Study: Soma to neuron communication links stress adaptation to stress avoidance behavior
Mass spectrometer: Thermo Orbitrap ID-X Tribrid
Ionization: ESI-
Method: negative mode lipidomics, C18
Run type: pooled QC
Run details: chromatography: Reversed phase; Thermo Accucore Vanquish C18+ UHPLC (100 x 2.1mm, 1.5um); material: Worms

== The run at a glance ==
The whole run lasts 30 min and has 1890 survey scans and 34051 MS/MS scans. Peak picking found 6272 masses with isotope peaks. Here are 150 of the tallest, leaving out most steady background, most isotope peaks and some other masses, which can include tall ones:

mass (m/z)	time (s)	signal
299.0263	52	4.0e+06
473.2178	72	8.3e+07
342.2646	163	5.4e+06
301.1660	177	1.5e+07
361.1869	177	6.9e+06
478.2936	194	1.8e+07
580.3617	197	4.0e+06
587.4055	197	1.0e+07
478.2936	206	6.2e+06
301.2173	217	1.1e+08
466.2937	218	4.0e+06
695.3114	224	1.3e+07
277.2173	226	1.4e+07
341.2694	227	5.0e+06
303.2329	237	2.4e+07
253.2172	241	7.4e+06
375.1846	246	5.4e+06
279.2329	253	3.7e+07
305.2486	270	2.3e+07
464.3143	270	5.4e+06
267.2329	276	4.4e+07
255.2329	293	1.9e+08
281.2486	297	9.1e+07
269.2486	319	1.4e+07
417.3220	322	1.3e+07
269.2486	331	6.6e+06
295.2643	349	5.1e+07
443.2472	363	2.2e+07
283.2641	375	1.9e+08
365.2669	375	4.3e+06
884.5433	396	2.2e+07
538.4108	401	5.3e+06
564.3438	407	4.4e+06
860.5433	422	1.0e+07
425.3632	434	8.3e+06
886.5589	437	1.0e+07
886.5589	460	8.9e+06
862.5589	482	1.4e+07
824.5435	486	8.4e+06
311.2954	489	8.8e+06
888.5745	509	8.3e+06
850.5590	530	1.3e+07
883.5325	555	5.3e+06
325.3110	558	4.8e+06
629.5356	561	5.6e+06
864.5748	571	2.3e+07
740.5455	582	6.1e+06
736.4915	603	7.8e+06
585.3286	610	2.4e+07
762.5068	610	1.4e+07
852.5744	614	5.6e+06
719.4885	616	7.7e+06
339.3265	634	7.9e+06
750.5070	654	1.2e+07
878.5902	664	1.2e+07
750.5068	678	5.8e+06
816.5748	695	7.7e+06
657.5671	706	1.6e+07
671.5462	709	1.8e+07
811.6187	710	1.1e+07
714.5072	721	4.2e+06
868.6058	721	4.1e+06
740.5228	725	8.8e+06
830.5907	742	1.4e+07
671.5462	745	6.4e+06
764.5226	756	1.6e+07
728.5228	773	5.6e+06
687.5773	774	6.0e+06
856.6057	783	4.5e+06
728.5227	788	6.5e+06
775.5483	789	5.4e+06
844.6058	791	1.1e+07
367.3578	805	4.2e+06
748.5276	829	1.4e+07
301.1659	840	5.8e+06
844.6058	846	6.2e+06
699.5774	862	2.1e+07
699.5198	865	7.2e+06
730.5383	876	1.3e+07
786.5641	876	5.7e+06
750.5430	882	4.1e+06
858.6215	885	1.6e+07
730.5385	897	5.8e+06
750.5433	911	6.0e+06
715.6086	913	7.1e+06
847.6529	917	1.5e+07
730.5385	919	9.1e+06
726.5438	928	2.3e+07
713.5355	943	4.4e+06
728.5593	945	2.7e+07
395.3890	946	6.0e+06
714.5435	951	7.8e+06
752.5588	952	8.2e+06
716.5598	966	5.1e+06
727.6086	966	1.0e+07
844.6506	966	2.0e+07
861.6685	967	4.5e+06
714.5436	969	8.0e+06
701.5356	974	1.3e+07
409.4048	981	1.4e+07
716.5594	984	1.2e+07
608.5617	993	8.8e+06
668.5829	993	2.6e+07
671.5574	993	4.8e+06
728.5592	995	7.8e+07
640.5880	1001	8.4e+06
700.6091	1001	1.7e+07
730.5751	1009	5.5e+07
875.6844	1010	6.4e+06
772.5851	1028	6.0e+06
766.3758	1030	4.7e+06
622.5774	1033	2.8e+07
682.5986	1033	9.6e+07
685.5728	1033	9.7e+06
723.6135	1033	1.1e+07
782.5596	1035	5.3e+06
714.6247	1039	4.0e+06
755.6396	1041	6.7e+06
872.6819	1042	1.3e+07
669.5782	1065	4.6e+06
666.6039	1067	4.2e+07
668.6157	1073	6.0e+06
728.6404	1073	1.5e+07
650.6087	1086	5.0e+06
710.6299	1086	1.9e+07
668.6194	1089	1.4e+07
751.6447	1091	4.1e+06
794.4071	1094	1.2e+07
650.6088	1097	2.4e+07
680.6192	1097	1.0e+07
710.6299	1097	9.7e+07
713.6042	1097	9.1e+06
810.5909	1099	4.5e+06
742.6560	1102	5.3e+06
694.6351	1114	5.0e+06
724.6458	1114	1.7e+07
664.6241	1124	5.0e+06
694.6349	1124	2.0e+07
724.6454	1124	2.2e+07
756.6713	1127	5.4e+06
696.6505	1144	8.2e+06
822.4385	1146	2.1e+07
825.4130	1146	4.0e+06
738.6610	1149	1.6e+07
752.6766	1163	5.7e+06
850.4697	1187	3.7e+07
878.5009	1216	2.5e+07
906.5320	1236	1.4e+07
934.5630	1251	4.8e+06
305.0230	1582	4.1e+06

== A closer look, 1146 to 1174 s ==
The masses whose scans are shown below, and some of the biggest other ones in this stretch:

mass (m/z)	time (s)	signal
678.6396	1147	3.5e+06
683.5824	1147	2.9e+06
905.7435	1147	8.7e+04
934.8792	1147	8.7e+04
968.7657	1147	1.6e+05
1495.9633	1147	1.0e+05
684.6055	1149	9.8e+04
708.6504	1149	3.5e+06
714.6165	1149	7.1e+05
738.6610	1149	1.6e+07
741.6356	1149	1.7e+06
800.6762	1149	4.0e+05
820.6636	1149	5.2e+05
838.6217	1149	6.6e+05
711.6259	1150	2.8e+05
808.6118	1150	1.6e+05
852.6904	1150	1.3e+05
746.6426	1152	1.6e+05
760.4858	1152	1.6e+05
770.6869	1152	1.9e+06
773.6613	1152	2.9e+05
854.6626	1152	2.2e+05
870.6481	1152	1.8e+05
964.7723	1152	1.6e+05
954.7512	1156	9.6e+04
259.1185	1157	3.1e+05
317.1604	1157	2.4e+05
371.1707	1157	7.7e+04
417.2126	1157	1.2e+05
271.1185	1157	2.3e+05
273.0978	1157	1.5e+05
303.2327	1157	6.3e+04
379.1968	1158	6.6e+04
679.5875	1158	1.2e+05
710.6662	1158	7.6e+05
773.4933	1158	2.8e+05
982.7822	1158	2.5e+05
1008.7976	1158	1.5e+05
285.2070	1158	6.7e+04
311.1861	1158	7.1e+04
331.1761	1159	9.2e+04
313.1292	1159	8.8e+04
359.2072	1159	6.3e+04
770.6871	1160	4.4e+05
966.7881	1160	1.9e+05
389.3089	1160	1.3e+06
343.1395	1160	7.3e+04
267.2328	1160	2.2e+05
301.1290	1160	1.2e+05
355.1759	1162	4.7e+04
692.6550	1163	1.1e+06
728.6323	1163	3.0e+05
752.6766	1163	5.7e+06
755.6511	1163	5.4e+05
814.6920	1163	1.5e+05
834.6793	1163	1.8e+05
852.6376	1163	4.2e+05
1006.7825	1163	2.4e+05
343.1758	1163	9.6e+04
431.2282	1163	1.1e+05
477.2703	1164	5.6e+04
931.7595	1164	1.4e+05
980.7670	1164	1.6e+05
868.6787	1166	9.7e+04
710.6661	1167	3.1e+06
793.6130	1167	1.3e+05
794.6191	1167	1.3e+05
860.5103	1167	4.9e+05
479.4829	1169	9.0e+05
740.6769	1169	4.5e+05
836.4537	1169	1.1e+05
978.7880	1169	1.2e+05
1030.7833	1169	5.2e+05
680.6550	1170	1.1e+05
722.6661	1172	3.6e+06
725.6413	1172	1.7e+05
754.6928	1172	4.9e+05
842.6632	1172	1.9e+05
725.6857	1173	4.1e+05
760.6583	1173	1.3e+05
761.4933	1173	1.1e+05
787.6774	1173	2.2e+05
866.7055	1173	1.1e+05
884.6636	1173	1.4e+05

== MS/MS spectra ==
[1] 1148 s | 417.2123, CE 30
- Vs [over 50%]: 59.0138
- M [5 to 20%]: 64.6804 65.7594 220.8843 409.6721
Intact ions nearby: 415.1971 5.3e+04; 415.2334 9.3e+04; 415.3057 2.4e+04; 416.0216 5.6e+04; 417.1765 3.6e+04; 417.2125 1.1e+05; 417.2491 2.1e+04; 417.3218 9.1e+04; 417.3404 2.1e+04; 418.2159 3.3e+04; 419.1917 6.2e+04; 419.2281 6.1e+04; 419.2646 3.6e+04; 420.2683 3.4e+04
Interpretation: Best ion formula, uncertain: C20H33O9-. (p = 0.51) The spectrum may be mixed.

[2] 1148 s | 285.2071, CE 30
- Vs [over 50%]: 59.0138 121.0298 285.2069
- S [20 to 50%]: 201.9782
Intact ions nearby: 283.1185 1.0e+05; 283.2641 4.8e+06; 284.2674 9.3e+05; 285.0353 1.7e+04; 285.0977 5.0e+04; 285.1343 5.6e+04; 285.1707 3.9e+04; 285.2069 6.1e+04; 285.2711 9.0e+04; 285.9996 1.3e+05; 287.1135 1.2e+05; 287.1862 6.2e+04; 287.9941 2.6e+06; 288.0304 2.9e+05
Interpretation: Ion formula C16H29O4-; adduct and structure open. (p = 0.91)

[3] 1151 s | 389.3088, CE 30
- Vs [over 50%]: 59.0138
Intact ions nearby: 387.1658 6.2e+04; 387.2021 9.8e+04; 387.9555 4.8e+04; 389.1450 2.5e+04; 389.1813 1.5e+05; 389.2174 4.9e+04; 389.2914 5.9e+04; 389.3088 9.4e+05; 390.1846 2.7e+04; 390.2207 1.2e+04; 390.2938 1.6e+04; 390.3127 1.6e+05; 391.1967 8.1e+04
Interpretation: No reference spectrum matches. Ranked ion formulas (unconfirmed): C22H45O3S- 0.56. If right, neutral C22H46O3S, [M-H]-.

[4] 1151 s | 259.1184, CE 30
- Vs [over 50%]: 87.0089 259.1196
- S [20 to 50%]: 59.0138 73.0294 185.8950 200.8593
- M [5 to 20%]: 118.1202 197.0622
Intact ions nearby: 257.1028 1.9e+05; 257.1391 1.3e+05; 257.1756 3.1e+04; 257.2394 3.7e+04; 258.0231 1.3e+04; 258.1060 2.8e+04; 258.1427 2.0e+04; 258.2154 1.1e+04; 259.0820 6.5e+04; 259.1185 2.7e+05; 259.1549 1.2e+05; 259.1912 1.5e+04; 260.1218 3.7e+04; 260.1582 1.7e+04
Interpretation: Ion formula C12H19O6-; adduct and structure open. (p = 0.99)

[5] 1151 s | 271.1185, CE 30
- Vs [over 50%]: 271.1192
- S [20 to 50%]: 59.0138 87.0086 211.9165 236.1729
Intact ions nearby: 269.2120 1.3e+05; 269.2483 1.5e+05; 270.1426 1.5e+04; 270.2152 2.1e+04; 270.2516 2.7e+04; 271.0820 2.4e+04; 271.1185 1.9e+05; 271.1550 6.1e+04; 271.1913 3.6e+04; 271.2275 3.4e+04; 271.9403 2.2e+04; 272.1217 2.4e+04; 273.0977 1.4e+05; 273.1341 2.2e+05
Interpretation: Best ion formula, uncertain: C13H19O6-. (p = 0.89)

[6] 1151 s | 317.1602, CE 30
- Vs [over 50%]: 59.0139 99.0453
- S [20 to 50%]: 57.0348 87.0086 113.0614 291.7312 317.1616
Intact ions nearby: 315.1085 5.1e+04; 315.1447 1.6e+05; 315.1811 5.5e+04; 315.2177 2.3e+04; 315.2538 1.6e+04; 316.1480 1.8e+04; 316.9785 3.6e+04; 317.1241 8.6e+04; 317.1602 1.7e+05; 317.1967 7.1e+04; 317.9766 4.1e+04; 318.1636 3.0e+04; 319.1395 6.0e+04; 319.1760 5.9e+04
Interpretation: Ion formula C15H25O7-; adduct and structure open. (p = 0.92)

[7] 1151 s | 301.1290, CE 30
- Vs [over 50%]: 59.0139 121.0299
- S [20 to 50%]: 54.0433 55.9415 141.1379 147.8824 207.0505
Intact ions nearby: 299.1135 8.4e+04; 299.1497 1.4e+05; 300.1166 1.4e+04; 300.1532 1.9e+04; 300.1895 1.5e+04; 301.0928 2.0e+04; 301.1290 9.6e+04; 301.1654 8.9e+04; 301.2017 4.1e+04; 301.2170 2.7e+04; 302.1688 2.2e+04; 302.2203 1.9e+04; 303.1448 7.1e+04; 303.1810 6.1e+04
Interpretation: Ion formula C14H21O7-; adduct and structure open. A better scan would help confirm this. (p = 0.94) The spectrum may be mixed.

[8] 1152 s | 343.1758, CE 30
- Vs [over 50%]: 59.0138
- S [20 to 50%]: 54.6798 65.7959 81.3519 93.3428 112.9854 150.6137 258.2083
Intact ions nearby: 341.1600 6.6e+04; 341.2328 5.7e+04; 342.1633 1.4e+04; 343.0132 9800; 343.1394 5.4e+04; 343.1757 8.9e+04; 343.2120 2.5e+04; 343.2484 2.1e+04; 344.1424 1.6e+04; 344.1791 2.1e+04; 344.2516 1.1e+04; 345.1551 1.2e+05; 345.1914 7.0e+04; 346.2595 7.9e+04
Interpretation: Best ion formula, uncertain: C17H27O7-. Some main peaks are unassigned, so the spectrum may be mixed. The spectrum may be mixed.

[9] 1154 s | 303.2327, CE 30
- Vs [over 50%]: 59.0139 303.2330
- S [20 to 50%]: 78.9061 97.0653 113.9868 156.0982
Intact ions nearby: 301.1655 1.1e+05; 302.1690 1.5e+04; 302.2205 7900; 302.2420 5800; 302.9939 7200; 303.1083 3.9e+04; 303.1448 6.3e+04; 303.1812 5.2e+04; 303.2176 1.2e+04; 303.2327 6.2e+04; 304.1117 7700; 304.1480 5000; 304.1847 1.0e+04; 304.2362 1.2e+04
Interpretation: Ion formula C20H31O2-; adduct and structure open. (p = 0.94) Class: Prenol lipids. Possibly formed in the source.

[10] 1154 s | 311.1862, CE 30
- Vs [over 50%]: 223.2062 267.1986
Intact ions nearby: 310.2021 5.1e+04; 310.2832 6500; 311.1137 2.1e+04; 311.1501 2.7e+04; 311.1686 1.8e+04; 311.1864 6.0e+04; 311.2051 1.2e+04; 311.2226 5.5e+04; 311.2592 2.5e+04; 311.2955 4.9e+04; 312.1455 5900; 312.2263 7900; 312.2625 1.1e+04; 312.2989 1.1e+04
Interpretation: C17H27O5-; most likely C17H28O5 as [M-H]-. No structure assigned. (p = 0.91).
Possible structures for C17H28O5 [M-H]- (probability):
COC(C)(C)CCCC(C)CC=C(C(=O)O)C(C)=CC(=O)O (0.13)
11-(2-hydroxy-3,4-dimethyl-5-oxofuran-2-yl)undecanoic acid, CC1=C(C)C(O)(CCCCCCCCCCC(=O)O)OC1=O (0.05)
other (0.82)

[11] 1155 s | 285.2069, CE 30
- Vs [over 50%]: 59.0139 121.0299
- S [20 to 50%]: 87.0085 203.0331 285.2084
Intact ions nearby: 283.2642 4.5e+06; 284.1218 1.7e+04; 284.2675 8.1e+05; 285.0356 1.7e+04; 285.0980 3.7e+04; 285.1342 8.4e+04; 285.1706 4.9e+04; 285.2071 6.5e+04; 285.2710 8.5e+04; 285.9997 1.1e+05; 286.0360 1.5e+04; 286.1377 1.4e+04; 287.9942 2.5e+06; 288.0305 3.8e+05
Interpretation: Ion formula C16H29O4-; adduct and structure open. (p = 1.00)

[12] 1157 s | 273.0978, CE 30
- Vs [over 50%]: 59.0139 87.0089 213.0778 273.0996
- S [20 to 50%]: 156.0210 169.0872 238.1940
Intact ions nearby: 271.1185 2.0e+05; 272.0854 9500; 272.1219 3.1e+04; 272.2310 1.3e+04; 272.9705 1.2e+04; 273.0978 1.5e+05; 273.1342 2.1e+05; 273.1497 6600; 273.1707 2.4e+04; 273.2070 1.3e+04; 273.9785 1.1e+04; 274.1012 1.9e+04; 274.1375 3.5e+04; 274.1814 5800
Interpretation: Ion formula C12H17O7-; adduct and structure open. (p = 0.99)

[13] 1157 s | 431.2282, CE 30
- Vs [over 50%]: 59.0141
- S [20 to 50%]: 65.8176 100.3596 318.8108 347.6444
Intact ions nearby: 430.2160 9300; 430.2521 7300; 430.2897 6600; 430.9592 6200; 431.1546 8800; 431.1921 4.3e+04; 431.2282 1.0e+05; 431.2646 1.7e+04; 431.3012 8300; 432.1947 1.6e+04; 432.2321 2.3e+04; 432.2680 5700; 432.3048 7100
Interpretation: Ion formula C21H35O9-; adduct and structure open. A better scan would help confirm this. Some main peaks are unassigned, so the spectrum may be mixed.

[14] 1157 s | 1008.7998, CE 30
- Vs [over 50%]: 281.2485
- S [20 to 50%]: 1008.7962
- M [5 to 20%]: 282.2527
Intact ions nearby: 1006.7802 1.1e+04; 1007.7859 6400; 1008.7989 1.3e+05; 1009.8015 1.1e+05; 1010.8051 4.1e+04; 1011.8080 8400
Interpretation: C59H111NO9P-; most likely C59H112NO9P as [M-H]-. No structure assigned. (p = 0.71).
Possible structures for C59H112NO9P [M-H]- (probability):
CCCCCCCCC=CCCCCCCCC(=O)OCC(COP(=O)(O)OCCNC(=O)CCCCCCCCCCCCCCCCC)OC(=O)CCCCCCCC=CCCCCCCCC (0.20)
other (0.80)

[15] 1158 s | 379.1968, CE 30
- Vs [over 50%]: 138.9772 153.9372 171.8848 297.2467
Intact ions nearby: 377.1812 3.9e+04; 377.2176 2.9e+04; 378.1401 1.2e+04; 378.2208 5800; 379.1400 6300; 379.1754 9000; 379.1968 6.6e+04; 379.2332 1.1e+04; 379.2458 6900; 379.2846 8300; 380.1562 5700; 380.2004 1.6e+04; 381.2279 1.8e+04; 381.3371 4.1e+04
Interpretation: Best ion formula, uncertain: C17H31O9-. A better scan would help confirm this. Some main peaks are unassigned, so the spectrum may be mixed.

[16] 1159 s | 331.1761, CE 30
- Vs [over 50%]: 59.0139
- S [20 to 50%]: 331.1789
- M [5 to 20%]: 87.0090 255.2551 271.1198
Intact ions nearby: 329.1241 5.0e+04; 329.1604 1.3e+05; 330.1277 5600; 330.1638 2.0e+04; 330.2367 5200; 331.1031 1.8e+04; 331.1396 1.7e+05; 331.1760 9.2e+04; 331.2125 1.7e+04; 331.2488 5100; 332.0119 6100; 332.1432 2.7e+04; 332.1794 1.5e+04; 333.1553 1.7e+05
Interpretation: Ion formula C16H27O7-; adduct and structure open. (p = 0.98)

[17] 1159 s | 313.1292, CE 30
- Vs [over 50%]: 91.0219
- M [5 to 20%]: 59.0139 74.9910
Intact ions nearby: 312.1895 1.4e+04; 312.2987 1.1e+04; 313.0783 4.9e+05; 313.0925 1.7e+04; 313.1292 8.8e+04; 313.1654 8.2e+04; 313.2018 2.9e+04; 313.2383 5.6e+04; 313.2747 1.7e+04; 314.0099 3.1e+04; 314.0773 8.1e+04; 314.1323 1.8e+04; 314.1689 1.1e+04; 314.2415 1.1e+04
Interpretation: Best ion formula, uncertain: C15H21O7-. This ion alone may not settle the call. Some main peaks are unassigned, so the spectrum may be mixed. The spectrum may be mixed.

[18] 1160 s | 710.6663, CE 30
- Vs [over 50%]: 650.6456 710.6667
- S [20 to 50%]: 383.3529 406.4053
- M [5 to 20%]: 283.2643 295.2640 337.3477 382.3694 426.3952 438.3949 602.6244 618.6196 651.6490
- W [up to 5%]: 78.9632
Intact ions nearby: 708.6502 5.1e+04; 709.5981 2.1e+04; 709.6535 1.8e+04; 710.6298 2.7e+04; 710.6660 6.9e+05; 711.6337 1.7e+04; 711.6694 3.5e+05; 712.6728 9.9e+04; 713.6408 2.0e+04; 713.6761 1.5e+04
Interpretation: Ion formula C44H88NO5-; adduct and structure open. (p = 1.00) Class: Sphingolipids.

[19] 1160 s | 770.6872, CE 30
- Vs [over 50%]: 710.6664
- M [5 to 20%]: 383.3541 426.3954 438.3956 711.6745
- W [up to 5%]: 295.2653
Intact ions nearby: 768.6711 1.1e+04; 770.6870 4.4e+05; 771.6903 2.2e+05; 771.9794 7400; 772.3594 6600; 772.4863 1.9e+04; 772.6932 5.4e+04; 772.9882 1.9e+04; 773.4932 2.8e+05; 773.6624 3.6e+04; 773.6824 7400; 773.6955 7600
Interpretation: Lipid Cer 44:0;O4 (C44H89NO5, [M+CH3COO]-); chains and positions are not fixed. (p = 1.00)

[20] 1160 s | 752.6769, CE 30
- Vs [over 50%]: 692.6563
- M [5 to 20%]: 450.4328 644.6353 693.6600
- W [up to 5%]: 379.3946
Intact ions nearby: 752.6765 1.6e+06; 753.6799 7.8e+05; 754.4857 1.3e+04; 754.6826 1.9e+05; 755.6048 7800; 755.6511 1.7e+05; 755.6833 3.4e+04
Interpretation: C46H90NO6-; most likely C44H87NO4 as [M+CH3COO]-. No structure assigned. (p = 0.99) Class: Sphingolipids.

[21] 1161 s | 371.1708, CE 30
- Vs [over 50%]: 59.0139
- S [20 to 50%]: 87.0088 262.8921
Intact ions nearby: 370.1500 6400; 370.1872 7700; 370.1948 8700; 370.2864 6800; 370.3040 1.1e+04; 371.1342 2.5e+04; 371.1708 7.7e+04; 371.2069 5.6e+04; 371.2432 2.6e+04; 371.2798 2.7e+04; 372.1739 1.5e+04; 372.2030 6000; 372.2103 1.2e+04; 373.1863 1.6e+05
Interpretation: Ion formula C18H27O8-; adduct and structure open. (p = 0.96)

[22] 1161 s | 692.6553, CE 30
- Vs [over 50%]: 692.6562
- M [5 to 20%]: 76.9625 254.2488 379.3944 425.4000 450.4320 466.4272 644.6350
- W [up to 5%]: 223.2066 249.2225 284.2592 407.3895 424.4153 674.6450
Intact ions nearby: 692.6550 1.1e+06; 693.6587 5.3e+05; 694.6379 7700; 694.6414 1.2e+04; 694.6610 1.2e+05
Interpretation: Comes out with scan 20, and together they fit one molecule, C44H87NO4, as [M+CH3COO]- there and [M-H]- here. That would make the ion C44H86NO4-.

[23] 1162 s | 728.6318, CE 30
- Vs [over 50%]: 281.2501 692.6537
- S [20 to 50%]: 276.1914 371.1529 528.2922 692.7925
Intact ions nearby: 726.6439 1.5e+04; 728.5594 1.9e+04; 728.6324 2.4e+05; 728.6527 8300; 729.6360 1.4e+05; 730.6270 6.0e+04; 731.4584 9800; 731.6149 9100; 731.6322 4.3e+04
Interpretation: Comes out with scan 20, and together they fit one molecule, C44H87NO4, as [M+CH3COO]- there and [M+Cl]- here. So this ion is probably C44H87ClNO4-.

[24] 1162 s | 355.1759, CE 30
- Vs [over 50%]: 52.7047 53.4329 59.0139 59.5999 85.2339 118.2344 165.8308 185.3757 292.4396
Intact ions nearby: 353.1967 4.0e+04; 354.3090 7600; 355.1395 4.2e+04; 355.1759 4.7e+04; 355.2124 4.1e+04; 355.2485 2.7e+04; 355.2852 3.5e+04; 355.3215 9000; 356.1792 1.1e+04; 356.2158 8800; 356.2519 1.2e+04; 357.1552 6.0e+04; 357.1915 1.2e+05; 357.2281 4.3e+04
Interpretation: Best ion formula, uncertain: C18H27O7-. A better scan would help confirm this. Some main peaks are unassigned, so the spectrum may be mixed. The spectrum may be mixed.

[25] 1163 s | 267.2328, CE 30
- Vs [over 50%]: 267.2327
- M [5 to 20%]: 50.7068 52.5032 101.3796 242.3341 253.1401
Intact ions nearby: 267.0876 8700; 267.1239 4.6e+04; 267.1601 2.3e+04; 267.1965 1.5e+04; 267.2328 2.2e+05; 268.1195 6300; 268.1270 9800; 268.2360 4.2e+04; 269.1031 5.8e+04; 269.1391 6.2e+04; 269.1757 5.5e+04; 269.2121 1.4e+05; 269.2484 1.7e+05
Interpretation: Best ion formula, uncertain: C17H31O2-. Possibly formed in the source.

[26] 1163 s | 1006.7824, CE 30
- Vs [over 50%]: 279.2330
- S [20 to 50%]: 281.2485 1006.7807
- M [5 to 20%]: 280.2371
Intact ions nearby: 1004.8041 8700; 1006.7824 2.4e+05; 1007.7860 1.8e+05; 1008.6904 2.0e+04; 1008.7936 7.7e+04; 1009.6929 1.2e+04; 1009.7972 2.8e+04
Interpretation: C59H109NO9P-; most likely C59H110NO9P as [M-H]-. No structure assigned. (p = 0.98). Class: Glycerophospholipids.
Possible structures for C59H110NO9P [M-H]- (probability):
CCCCCC=CCC=CCCCCCCCC(=O)OCC(COP(=O)(O)OCCNC(=O)CCCCCCCCCCCCCCCCC)OC(=O)CCCCCCCC=CCCCCCCCC (0.29)
other (0.71)

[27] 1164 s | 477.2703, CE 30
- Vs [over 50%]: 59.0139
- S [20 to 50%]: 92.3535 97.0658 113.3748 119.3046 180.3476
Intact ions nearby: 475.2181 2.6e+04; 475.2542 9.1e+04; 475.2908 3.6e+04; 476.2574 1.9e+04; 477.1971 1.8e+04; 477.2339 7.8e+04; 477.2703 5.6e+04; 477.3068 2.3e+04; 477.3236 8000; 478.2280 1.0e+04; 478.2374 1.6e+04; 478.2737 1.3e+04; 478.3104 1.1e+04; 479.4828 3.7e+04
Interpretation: Best ion formula, uncertain: C23H41O10-. This ion alone may not settle the call. (p = 0.78) The spectrum may be mixed.

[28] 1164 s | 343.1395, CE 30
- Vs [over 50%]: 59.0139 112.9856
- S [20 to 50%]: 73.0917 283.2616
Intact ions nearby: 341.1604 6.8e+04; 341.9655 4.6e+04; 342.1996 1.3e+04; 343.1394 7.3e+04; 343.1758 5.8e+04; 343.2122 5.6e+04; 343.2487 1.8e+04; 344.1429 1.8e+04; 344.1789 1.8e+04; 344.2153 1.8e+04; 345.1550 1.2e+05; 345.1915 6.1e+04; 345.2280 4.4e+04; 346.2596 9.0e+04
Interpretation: Ion formula C16H23O8-; adduct and structure open. A better scan would help confirm this. The spectrum may be mixed.

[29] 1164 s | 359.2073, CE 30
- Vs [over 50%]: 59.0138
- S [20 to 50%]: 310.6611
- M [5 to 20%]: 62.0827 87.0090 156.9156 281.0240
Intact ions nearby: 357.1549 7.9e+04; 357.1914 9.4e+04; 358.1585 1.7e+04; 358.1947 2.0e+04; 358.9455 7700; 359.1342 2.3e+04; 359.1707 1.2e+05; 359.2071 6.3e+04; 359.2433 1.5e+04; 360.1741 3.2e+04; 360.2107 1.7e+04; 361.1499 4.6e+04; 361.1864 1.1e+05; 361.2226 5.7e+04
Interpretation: Ion formula C18H31O7-; adduct and structure open. A better scan would help confirm this. (p = 0.92) The spectrum may be mixed.

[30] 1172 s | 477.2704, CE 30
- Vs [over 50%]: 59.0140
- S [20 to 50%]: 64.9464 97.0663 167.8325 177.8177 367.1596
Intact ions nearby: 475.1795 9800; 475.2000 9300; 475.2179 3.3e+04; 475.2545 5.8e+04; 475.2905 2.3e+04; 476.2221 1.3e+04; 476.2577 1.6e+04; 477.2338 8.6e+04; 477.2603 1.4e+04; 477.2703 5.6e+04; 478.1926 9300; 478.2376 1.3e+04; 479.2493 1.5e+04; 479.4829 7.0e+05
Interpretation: Best ion formula, uncertain: C23H41O10-. This ion alone may not settle the call. (p = 0.83) The spectrum may be mixed.

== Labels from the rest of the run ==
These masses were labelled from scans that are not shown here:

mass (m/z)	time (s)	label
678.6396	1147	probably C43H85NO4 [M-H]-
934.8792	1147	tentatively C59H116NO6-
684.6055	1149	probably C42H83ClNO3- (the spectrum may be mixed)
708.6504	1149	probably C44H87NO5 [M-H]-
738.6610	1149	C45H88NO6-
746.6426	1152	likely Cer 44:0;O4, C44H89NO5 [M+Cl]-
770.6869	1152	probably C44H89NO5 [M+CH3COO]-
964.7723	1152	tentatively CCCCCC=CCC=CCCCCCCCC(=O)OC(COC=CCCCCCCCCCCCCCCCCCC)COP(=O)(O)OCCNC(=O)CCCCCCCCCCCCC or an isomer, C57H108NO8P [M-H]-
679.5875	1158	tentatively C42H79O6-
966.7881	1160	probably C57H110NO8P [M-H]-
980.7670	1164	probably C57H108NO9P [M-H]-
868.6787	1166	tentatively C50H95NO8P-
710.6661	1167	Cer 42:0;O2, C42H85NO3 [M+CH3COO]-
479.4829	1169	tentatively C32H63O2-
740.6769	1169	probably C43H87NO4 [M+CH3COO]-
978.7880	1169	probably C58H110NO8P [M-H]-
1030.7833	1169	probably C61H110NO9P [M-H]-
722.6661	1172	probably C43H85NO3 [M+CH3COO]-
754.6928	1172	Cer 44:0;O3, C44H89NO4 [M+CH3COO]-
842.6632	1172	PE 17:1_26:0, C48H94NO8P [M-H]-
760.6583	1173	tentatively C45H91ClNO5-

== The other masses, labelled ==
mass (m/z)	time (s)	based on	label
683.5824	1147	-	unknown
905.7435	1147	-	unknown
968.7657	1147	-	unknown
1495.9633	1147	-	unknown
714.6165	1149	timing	probably [M+Cl]- of the molecule that gives 678.6396 (C43H85NO4)
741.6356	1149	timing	probably [M+NO3]- of the molecule that gives 678.6396 (C43H85NO4)
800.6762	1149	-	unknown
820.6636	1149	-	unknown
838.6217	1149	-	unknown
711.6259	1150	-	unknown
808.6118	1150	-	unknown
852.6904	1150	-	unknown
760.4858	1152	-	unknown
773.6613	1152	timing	probably [M+NO3]- of the molecule that gives 746.6426 (likely Cer 44:0;O4)
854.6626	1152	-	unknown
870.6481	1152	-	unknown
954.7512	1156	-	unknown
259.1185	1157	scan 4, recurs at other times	C12H19O6- (perhaps background, or a peak's tail)
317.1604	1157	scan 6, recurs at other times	C15H25O7- (perhaps background, or a peak's tail)
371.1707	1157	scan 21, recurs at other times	C18H27O8- (perhaps background, or a peak's tail)
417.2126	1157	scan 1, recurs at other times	tentatively C20H33O9- (the spectrum may be mixed) (perhaps background, or a peak's tail)
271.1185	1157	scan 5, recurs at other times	tentatively C13H19O6- (perhaps background, or a peak's tail)
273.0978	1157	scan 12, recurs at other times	C12H17O7- (perhaps background, or a peak's tail)
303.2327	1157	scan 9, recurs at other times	C20H31O2- (perhaps background, or a peak's tail)
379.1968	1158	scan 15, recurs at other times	tentatively C17H31O9- (the spectrum may be mixed) (perhaps background, or a peak's tail)
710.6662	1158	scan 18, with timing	probably [M-H]- of the molecule that gives 770.6871 (Cer 44:0;O4)
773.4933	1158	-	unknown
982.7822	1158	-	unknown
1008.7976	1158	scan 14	probably C59H112NO9P [M-H]-
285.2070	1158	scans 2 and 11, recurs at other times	C16H29O4- (perhaps background, or a peak's tail)
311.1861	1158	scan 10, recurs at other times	probably C17H28O5 [M-H]- (perhaps background, or a peak's tail)
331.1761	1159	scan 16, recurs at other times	C16H27O7- (perhaps background, or a peak's tail)
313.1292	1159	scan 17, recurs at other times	tentatively C15H21O7- (the spectrum may be mixed) (perhaps background, or a peak's tail)
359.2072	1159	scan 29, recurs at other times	probably C18H31O7- (the spectrum may be mixed) (perhaps background, or a peak's tail)
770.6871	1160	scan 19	Cer 44:0;O4, C44H89NO5 [M+CH3COO]-
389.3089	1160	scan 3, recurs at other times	unknown (perhaps background, or a peak's tail)
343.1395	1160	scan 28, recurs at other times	probably C16H23O8- (the spectrum may be mixed) (perhaps background, or a peak's tail)
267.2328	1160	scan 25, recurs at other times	tentatively C17H31O2- (perhaps background, or a peak's tail)
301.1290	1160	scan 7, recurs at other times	probably C14H21O7- (the spectrum may be mixed) (perhaps background, or a peak's tail)
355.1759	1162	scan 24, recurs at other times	tentatively C18H27O7- (the spectrum may be mixed) (perhaps background, or a peak's tail)
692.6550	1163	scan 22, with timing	probably [M-H]- of the molecule that gives 752.6766 (C44H87NO4)
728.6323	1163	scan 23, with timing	probably [M+Cl]- of the molecule that gives 752.6766 (C44H87NO4)
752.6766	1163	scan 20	probably C44H87NO4 [M+CH3COO]-
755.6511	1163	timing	probably [M+NO3]- of the molecule that gives 752.6766 (C44H87NO4)
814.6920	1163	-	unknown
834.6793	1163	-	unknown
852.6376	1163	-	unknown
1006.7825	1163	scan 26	probably C59H110NO9P [M-H]-
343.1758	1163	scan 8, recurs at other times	tentatively C17H27O7- (the spectrum may be mixed) (perhaps background, or a peak's tail)
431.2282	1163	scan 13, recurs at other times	probably C21H35O9- (the spectrum may be mixed) (perhaps background, or a peak's tail)
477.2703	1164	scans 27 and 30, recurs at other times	tentatively C23H41O10- (the spectrum may be mixed) (perhaps background, or a peak's tail)
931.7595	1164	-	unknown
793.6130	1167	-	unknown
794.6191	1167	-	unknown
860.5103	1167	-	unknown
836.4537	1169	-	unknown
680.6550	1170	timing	probably [M-H]- of the molecule that gives 740.6769 (C43H87NO4)
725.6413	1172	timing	probably [M+NO3]- of the molecule that gives 722.6661 (C43H85NO3)
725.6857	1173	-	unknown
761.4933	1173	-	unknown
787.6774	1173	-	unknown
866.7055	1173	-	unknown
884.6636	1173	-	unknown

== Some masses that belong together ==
- At 1147 s, 3 masses probably come from one molecule, C43H85NO4: 678.6396 [M-H]-, 714.6165 [M+Cl]- and 741.6356 [M+NO3]-.
- At 1152 s, 2 masses probably come from one molecule, likely Cer 44:0;O4 (C44H89NO5): 746.6426 [M+Cl]- and 773.6613 [M+NO3]-.
- At 1160 s, 2 masses probably come from one molecule, Cer 44:0;O4 (C44H89NO5): 770.6871 [M+CH3COO]- and 710.6662 [M-H]-.
- At 1163 s, 4 masses probably come from one molecule, C44H87NO4: 752.6766 [M+CH3COO]-, 692.6550 [M-H]-, 728.6323 [M+Cl]- and 755.6511 [M+NO3]-.
- At 1169 s, 2 masses probably come from one molecule, C43H87NO4: 740.6769 [M+CH3COO]- and 680.6550 [M-H]-.
- At 1172 s, 2 masses probably come from one molecule, C43H85NO3: 722.6661 [M+CH3COO]- and 725.6413 [M+NO3]-.